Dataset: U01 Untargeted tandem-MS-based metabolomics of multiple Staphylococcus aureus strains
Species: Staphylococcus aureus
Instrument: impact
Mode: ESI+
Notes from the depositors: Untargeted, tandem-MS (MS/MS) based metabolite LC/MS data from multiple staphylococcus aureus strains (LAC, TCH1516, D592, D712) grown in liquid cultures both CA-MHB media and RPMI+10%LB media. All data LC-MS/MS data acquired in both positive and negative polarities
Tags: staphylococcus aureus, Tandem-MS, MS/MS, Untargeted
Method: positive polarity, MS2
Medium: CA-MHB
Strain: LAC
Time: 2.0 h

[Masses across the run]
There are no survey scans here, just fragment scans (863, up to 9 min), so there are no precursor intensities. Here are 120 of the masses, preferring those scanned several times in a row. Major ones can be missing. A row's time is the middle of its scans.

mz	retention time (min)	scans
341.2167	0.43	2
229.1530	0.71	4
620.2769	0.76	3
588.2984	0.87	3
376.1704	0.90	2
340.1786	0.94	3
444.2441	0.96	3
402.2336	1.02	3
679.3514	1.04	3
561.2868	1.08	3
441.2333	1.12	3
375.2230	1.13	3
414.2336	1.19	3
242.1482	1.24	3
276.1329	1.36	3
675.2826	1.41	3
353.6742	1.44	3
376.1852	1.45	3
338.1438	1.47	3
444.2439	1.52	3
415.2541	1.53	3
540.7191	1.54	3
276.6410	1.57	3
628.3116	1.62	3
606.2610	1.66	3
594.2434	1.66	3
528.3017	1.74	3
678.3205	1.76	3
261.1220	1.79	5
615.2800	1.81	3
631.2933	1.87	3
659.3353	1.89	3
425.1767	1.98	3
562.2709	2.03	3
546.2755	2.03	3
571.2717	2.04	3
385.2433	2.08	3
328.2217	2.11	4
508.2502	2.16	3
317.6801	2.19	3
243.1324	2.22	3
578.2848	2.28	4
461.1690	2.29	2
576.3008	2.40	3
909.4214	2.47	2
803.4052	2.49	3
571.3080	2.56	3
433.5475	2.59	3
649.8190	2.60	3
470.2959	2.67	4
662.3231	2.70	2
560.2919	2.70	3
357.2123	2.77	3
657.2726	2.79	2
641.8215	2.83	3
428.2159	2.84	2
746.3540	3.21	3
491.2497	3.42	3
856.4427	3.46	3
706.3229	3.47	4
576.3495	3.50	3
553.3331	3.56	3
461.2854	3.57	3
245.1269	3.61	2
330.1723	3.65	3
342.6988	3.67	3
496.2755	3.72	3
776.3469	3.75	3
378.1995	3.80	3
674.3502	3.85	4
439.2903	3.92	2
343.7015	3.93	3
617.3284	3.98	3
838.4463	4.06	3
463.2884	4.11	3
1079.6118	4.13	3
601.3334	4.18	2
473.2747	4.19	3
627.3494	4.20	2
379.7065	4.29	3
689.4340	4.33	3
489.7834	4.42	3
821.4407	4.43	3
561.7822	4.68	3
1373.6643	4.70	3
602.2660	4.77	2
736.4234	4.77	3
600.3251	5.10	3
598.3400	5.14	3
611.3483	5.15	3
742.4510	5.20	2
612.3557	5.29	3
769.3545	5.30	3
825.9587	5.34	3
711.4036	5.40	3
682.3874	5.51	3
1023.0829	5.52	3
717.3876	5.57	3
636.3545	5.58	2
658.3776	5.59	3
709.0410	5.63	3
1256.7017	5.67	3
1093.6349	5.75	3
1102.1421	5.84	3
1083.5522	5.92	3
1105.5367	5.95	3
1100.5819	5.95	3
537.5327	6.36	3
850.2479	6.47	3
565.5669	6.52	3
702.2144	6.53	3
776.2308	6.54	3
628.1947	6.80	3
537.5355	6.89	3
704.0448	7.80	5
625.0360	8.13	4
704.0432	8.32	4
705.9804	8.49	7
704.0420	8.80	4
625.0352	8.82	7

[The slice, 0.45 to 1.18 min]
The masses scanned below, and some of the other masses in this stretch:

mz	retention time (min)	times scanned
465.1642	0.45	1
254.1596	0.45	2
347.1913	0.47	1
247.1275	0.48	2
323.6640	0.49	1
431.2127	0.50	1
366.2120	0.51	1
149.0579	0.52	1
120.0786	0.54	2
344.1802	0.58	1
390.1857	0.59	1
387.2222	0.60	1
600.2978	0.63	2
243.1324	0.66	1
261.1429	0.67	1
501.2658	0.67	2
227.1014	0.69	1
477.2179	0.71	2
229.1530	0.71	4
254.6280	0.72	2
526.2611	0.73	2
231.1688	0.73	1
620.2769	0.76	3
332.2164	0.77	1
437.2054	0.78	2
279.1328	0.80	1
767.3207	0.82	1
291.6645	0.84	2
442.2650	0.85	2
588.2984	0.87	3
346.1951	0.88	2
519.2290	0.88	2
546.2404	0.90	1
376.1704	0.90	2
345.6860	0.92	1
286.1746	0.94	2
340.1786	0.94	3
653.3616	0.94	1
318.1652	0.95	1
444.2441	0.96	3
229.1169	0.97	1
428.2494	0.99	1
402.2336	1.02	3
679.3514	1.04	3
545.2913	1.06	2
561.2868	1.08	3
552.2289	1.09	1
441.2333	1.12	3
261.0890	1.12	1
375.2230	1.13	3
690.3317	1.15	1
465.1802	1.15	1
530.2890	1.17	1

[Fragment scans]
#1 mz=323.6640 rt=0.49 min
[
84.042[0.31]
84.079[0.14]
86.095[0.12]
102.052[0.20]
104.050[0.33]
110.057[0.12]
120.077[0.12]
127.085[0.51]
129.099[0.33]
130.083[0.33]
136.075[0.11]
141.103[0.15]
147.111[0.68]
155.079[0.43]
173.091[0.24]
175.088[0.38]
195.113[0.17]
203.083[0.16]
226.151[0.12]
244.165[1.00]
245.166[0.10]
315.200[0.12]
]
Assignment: Small ions: 104.050 C7H6N+, 86.095 C5H12N+.

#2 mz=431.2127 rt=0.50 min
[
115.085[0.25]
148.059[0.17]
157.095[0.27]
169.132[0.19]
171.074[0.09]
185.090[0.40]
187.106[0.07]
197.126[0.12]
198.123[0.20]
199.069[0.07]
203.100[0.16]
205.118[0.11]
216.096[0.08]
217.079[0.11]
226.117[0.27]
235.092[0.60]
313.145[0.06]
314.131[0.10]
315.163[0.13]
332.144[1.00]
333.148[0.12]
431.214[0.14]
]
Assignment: Ion C18H31N4O8+, likely [M+H]+ of C18H30N4O8; structure open.
Possible structures for C18H30N4O8 [M+H]+ (probability): CC(C)C(N)C(=O)N1CCCC1C(=O)NC(CO)C(=O)NC(CCC(=O)O)C(=O)O (in silico) (0.13); other (0.87)
Peaks: 431.214 C18H31N4O8+ (precursor); 332.144 C13H22N3O7+ (loss of C5H9NO); 315.163 C13H23N4O5+; 314.131 C13H20N3O6+; 235.092 C8H15N2O6+; 226.117 C10H16N3O3+; 216.096 C8H14N3O4+; 205.118 C8H17N2O4+; 203.100 C8H15N2O4+; 199.069 C8H11N2O4+; 198.123 C9H16N3O2+; 187.106 C8H15N2O3+; 185.090 C8H13N2O3+; 171.074 C7H11N2O3+; 169.132 C9H17N2O+; 148.059 C5H10NO4+; 115.085 C5H11N2O+

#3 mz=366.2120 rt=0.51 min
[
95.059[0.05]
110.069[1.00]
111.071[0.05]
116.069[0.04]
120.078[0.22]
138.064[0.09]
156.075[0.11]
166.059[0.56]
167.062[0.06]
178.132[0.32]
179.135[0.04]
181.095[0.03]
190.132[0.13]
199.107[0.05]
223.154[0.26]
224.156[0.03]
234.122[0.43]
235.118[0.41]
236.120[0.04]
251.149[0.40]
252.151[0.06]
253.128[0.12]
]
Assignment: Ion C17H28N5O4+, likely [M+H]+ of C17H27N5O4; structure open.
Possible structures for C17H27N5O4 [M+H]+ (probability): CC(C)CC(N)C(=O)NC(Cc1cnc[nH]1)C(=O)N1CCCC1C(=O)O (0.47); CCC(C)C(N)C(=O)NC(Cc1cnc[nH]1)C(=O)N1CCCC1C(=O)O (0.11); other (0.42)
Peaks: 253.128 C11H17N4O3+; 251.149 C12H19N4O2+; 235.118 C11H15N4O2+; 234.122 C12H16N3O2+; 223.154 C11H19N4O+; 199.107 C9H15N2O3+; 190.132 C11H16N3+; 178.132 C10H16N3+; 166.059 C7H8N3O2+; 156.075 C6H10N3O2+; 95.059 C5H7N2+

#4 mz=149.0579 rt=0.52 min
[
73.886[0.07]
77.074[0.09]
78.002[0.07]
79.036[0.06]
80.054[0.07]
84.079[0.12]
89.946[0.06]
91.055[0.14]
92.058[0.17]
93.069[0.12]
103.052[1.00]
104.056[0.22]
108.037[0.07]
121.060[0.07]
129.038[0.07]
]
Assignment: Losses from the precursor: CH2O2 to 103.052. Small ions: 84.079 C5H10N+.

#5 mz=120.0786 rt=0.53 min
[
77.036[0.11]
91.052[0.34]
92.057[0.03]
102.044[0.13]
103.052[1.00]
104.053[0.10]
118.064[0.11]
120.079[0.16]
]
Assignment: Formula candidates: C6H11NNa+, score 0.11. Losses from the precursor: NH3 to 103.052.

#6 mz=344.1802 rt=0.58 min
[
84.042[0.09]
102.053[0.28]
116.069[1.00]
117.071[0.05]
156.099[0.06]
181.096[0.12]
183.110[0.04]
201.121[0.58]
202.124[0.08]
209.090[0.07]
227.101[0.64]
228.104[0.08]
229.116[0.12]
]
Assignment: Ion formula C15H26N3O6+; adduct and structure open. Likely class: Carboxylic acids and derivatives.
Peaks: 229.116 C10H17N2O4+; 227.101 C10H15N2O4+; 209.090 C10H13N2O3+; 201.121 C9H17N2O3+; 181.096 C9H13N2O2+

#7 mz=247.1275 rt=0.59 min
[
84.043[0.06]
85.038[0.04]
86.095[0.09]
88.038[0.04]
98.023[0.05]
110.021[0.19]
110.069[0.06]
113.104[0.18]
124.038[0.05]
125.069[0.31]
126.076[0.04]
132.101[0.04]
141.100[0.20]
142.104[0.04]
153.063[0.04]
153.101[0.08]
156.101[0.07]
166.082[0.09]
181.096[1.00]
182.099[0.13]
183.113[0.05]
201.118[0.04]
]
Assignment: [M+H]+ of C10H18N2O5; a weak lead is aspartylleucine, CC(C)CC(NC(=O)C(N)CC(=O)O)C(=O)O or something close to it. Likely class: Carboxylic acids and derivatives.
Peaks: 183.113 C9H15N2O2+ (loss of CH2O2 + H2O); 181.096 C9H13N2O2+; 156.101 C8H14NO2+ (loss of C2H5NO3); 153.101 C8H13N2O+ (loss of C2H6O4); 124.038 C6H6NO2+; 98.023 C4H4NO2+; 88.038 C3H6NO2+; 86.095 C5H12N+; 84.043 C4H6NO+

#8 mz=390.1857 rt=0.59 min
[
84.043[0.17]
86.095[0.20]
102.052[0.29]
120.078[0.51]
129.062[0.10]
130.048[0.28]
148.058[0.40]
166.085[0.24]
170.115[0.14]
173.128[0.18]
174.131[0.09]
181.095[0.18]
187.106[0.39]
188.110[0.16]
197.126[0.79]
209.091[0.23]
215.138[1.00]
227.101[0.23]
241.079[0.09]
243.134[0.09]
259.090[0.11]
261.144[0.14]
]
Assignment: [M+H]+ of C16H27N3O8; a weak lead is Glu-Leu-Glu, CC(C)CC(NC(=O)C(N)CCC(=O)O)C(=O)NC(CCC(=O)O)C(=O)O or something close to it.
Possible structures for C16H27N3O8 [M+H]+ (probability): Glu-Leu-Glu, CC(C)CC(NC(=O)C(N)CCC(=O)O)C(=O)NC(CCC(=O)O)C(=O)O (0.14); other (0.86)
Peaks: 261.144 C11H21N2O5+; 259.090 C10H15N2O6+; 243.134 C11H19N2O4+; 241.079 C10H13N2O5+; 227.101 C10H15N2O4+; 215.138 C10H19N2O3+; 209.091 C10H13N2O3+; 197.126 C10H17N2O2+; 187.106 C8H15N2O3+; 181.095 C9H13N2O2+; 173.128 C8H17N2O2+; 166.085 C9H12NO2+; 148.058 C5H10NO4+; 130.048 C5H8NO3+; 86.095 C5H12N+; 84.043 C4H6NO+

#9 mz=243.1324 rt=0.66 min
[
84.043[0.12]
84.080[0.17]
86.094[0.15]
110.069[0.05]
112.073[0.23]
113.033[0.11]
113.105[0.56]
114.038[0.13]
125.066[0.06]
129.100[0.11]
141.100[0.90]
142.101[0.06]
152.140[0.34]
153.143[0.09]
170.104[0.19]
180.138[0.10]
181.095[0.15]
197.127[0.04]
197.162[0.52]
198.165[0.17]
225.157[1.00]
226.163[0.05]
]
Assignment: Ion formula probably C11H19N2O4+. This scan alone may not settle the call.

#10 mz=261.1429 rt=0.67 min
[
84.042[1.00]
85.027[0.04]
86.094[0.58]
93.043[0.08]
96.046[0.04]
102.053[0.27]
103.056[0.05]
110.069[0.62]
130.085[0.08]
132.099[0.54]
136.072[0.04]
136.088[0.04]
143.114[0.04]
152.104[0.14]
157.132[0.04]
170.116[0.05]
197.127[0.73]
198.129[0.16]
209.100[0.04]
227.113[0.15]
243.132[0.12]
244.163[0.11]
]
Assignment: Ion formula C11H21N2O5+; adduct and structure open. This scan alone may not settle the call.

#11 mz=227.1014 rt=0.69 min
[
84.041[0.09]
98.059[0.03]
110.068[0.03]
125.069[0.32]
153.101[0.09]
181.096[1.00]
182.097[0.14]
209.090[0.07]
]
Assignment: Ion C10H15N2O4+, likely [M+H]+ of C10H14N2O4; structure open. Likely class: Carboxylic acids and derivatives. This scan alone may not settle the call.
Possible structures for C10H14N2O4 [M+H]+ (probability): Cyclo(Pro-Glu), O=C(O)CCC1NC(=O)C2CCCN2C1=O (0.40); other (0.60)
Peaks: 209.090 C10H13N2O3+ (loss of H2O); 181.096 C9H13N2O2+ (loss of CH2O2); 153.101 C8H13N2O+ (loss of C2H2O3)

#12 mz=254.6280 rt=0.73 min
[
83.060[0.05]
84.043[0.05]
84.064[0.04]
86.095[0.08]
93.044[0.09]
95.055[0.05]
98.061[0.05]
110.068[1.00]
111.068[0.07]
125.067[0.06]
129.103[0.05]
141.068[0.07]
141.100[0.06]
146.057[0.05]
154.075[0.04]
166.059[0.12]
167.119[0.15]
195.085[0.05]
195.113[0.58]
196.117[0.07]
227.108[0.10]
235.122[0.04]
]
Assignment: Unknown.

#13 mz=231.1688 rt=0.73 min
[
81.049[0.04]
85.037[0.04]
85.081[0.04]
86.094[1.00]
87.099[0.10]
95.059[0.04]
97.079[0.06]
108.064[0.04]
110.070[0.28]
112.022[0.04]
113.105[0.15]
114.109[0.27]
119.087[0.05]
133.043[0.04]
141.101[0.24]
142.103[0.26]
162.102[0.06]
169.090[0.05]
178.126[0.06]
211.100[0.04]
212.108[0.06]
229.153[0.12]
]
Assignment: Ion formula probably C11H23N2O3+. Some main peaks are unassigned, so the spectrum may be mixed.

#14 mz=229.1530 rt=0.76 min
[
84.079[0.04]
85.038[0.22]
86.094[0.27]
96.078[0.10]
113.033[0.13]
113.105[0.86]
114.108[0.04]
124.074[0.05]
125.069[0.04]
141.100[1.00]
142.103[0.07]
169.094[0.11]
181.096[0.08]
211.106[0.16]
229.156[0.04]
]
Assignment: Ion formula probably C11H21N2O3+. This scan alone may not settle the call.

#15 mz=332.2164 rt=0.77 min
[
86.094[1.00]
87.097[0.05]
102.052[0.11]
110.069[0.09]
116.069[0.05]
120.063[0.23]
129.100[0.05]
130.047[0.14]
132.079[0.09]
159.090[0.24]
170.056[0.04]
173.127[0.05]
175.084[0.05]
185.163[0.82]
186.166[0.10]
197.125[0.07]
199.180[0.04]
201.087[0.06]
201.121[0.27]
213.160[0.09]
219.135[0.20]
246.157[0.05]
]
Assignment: Ion C15H30N3O5+, likely [M+H]+ of C15H29N3O5; structure open.
Possible structures for C15H29N3O5 [M+H]+ (probability): Leu-Val-Thr, CC(C)CC(N)C(=O)NC(C(=O)NC(C(=O)O)C(C)O)C(C)C (0.09); Val-Leu-Thr, CC(C)CC(NC(=O)C(N)C(C)C)C(=O)NC(C(=O)O)C(C)O (0.05); Ile-Val-Thr, CCC(C)C(N)C(=O)NC(C(=O)NC(C(=O)O)C(C)O)C(C)C (0.04); other (0.82)
Peaks: 246.157 C14H20N3O+; 219.135 C9H19N2O4+; 213.160 C11H21N2O2+; 201.121 C9H17N2O3+; 201.087 C8H13N2O4+; 199.180 C11H23N2O+; 185.163 C10H21N2O+; 173.127 C8H17N2O2+; 159.090 C10H11N2+; 132.079 C9H10N+; 116.069 C5H10NO2+; 110.069 C5H8N3+

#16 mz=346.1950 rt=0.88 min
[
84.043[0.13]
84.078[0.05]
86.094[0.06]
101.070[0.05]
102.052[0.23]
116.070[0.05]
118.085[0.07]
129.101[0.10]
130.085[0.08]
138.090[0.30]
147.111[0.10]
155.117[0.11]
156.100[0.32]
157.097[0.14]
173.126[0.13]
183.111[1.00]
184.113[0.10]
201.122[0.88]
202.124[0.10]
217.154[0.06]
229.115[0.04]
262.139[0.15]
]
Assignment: Ion C15H28N3O6+, likely [M+H]+ of C15H27N3O6; structure open.
Possible structures for C15H27N3O6 [M+H]+ (probability): Glu-Val-Val, CC(C)C(NC(=O)C(NC(=O)C(N)CCC(=O)O)C(C)C)C(=O)O (0.47); other (0.53)
Peaks: 262.139 C10H20N3O5+ (loss of C5H8O); 229.115 C10H17N2O4+; 217.154 C10H21N2O3+; 201.122 C9H17N2O3+; 183.111 C9H15N2O2+; 157.097 C7H13N2O2+; 156.100 C8H14NO2+; 155.117 C8H15N2O+; 147.111 C6H15N2O2+; 138.090 C8H12NO+; 130.085 C6H12NO2+; 129.101 C6H13N2O+; 118.085 C5H12NO2+; 116.070 C5H10NO2+; 101.070 C4H9N2O+; 84.043 C4H6NO+

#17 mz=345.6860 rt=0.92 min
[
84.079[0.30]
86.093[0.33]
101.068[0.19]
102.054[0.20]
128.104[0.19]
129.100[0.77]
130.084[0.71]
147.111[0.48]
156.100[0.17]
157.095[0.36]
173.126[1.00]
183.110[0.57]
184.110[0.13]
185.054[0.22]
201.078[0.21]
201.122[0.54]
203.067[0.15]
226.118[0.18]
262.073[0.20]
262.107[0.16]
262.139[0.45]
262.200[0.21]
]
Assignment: Small ions: 102.054 C4H8NO2+, 84.079 C5H10N+.

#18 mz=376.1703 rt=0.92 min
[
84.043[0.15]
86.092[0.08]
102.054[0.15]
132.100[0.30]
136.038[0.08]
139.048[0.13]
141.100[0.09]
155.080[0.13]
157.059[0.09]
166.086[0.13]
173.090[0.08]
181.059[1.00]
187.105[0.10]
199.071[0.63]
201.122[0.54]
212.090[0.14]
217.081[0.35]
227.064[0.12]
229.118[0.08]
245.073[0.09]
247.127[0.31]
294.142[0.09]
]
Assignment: [M+H]+ of C15H25N3O8; a weak lead is Glu-Asp-Leu, CC(C)CC(NC(=O)C(CC(=O)O)NC(=O)C(N)CCC(=O)O)C(=O)O or something close to it. Likely class: Polypeptides.
Possible structures for C15H25N3O8 [M+H]+ (probability): Glu-Asp-Leu, CC(C)CC(NC(=O)C(CC(=O)O)NC(=O)C(N)CCC(=O)O)C(=O)O (0.18); Glu-Asp-Ile, CCC(C)C(NC(=O)C(CC(=O)O)NC(=O)C(N)CCC(=O)O)C(=O)O (0.08); other (0.74)
Peaks: 294.142 C14H20N3O4+; 247.127 C10H19N2O5+; 245.073 C9H13N2O6+; 229.118 C10H17N2O4+; 227.064 C9H11N2O5+; 217.081 C8H13N2O5+; 212.090 C10H14NO4+; 201.122 C9H17N2O3+; 199.071 C8H11N2O4+; 187.105 C8H15N2O3+; 181.059 C8H9N2O3+; 173.090 C7H13N2O3+; 166.086 C9H12NO2+; 157.059 C6H9N2O3+; 155.080 C7H11N2O2+; 141.100 C7H13N2O+; 136.038 C7H6NO2+; 132.100 C6H14NO2+; 102.054 C4H8NO2+; 84.043 C4H6NO+

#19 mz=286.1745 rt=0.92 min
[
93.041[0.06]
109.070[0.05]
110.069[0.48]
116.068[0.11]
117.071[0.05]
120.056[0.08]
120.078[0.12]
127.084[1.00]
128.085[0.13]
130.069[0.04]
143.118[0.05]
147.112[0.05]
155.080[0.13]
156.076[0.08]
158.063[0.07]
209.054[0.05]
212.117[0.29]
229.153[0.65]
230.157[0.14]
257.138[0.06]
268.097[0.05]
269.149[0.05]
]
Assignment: Ion C13H24N3O4+, likely [M+H]+ of C13H23N3O4; structure open.

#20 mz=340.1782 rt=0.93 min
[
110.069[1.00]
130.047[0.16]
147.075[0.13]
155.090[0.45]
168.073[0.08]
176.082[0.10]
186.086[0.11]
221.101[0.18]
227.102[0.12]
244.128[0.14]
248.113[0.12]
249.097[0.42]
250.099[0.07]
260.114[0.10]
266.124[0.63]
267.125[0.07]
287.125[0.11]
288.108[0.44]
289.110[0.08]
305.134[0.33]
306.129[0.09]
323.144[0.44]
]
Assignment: Likely metal adduct ion.

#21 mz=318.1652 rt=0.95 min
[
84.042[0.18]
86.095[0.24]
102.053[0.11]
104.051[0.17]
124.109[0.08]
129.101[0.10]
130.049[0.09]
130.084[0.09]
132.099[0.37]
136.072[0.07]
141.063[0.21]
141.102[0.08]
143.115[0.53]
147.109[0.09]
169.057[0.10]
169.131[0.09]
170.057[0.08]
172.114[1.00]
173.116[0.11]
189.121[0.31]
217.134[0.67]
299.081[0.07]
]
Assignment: Ion formula C13H24N3O6+; adduct and structure open. This scan alone may not settle the call. Some main peaks are unassigned, so the spectrum may be mixed.

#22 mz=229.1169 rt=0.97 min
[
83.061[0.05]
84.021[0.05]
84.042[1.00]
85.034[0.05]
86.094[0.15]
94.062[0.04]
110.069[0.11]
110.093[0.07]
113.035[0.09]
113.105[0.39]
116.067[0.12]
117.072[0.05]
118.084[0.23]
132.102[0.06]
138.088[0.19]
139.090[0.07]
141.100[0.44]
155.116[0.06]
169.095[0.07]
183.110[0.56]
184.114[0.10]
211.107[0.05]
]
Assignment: Ion formula C10H17N2O4+; adduct and structure open. This scan alone may not settle the call.

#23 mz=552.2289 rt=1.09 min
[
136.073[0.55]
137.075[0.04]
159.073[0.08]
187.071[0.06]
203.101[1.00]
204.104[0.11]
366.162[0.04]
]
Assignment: [M+H]+ of C24H33N5O10; a weak lead is CC(NC(=O)C(N)CC(=O)O)C(=O)NC(Cc1ccc(O)cc1)C(=O)N1CCCC1C(=O)NC(CO)C(=O)O or something close to it. Likely class: Polypeptides.
Peaks: 203.101 C8H15N2O4+; 187.071 C7H11N2O4+

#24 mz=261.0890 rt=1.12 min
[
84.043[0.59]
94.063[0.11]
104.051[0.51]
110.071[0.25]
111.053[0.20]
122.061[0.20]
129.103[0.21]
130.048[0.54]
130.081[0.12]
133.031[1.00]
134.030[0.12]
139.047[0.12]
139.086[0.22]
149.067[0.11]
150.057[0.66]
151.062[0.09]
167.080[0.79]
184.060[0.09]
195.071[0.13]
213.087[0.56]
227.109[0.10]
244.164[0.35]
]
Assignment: Ion C10H17N2O4S+, likely [M+H]+ of C10H16N2O4S; structure open. Likely class: Carboxylic acids and derivatives.
Possible structures for C10H16N2O4S [M+H]+ (probability): PyroGlu-Met, CSCCC(NC(=O)C1CCC(=O)N1)C(=O)O (0.36); other (0.64)
Peaks: 213.087 C9H13N2O4+ (loss of CH4S); 184.060 C8H10NO4+ (loss of C2H7NS); 167.080 C8H11N2O2+ (loss of C2H6O2S); 150.057 C5H12NO2S+; 139.086 C7H11N2O+; 133.031 C5H9O2S+; 130.048 C5H8NO3+; 122.061 C7H8NO+; 84.043 C4H6NO+

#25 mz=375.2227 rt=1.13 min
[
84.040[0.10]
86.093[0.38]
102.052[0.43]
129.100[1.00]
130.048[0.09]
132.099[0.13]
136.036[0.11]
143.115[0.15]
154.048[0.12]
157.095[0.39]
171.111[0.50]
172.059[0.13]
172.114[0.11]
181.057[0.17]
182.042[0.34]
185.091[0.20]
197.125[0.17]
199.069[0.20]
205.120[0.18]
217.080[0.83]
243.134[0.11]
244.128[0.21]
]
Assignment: Ion C16H31N4O6+, likely [M+H]+ of C16H30N4O6; structure open.
Peaks: 244.128 C10H18N3O4+; 243.134 C11H19N2O4+; 217.080 C8H13N2O5+; 199.069 C8H11N2O4+; 197.125 C5H17N4O4+; 185.091 C8H13N2O3+; 172.059 C7H10NO4+; 171.111 C8H15N2O2+; 154.048 C7H8NO3+

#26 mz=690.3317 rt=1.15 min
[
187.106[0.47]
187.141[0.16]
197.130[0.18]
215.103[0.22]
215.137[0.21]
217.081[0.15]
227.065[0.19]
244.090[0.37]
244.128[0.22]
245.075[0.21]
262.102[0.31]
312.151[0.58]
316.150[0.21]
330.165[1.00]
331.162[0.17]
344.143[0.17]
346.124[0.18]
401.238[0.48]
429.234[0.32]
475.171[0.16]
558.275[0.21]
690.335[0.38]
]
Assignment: Ion C28H48N7O13+, likely [M+H]+ of C28H47N7O13; structure open.
Peaks: 690.335 C28H48N7O13+ (precursor); 558.275 C24H40N5O10+; 215.137 C10H19N2O3+; 197.130 C15H17+; 187.106 C8H15N2O3+

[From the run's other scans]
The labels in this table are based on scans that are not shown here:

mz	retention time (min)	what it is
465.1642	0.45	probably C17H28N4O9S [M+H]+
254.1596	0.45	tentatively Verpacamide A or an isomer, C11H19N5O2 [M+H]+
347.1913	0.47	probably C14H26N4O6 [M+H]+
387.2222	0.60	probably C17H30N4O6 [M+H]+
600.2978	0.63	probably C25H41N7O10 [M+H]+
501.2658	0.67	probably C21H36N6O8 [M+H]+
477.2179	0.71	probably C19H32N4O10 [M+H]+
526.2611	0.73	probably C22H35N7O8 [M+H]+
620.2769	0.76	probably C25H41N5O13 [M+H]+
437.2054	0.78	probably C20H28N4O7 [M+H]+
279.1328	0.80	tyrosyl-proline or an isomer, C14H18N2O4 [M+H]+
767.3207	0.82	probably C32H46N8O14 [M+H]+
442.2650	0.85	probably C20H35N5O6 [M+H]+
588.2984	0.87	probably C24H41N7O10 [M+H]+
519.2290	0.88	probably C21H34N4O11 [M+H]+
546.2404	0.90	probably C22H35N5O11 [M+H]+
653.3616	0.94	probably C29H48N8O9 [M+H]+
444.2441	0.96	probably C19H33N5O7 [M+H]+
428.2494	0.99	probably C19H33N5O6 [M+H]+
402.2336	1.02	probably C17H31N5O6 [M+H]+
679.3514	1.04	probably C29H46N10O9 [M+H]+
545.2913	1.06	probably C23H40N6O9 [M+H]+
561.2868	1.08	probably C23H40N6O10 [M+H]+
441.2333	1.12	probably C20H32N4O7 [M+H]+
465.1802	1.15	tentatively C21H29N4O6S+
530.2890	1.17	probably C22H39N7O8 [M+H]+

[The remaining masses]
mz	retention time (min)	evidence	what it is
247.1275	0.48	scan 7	tentatively aspartylleucine or an isomer, C10H18N2O5 [M+H]+
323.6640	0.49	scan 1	unlabelled
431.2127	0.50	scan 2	probably C18H30N4O8 [M+H]+
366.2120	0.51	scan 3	probably C17H27N5O4 [M+H]+
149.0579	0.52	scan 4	unlabelled
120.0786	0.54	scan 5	unlabelled
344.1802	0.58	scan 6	C15H26N3O6+
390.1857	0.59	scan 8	tentatively Glu-Leu-Glu or an isomer, C16H27N3O8 [M+H]+
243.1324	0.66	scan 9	tentatively C11H19N2O4+
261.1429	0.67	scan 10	probably C11H21N2O5+
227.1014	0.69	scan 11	probably C10H14N2O4 [M+H]+
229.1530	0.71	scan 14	tentatively C11H21N2O3+
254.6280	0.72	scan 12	unlabelled
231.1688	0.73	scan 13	tentatively C11H23N2O3+ (the spectrum may be mixed)
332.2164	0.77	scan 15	probably C15H29N3O5 [M+H]+
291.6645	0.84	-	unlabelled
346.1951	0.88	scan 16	probably C15H27N3O6 [M+H]+
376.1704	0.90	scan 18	tentatively Glu-Asp-Leu or an isomer, C15H25N3O8 [M+H]+
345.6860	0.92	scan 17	unlabelled
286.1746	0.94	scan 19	probably C13H23N3O4 [M+H]+
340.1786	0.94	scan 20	probably a metal adduct ion
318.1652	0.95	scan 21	probably C13H24N3O6+ (the spectrum may be mixed)
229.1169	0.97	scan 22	probably C10H17N2O4+
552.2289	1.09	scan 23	tentatively CC(NC(=O)C(N)CC(=O)O)C(=O)NC(Cc1ccc(O)cc1)C(=O)N1CCCC1C(=O)NC(CO)C(=O)O or an isomer, C24H33N5O10 [M+H]+
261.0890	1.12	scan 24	probably C10H16N2O4S [M+H]+
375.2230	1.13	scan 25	probably C16H30N4O6 [M+H]+
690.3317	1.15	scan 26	probably C28H47N7O13 [M+H]+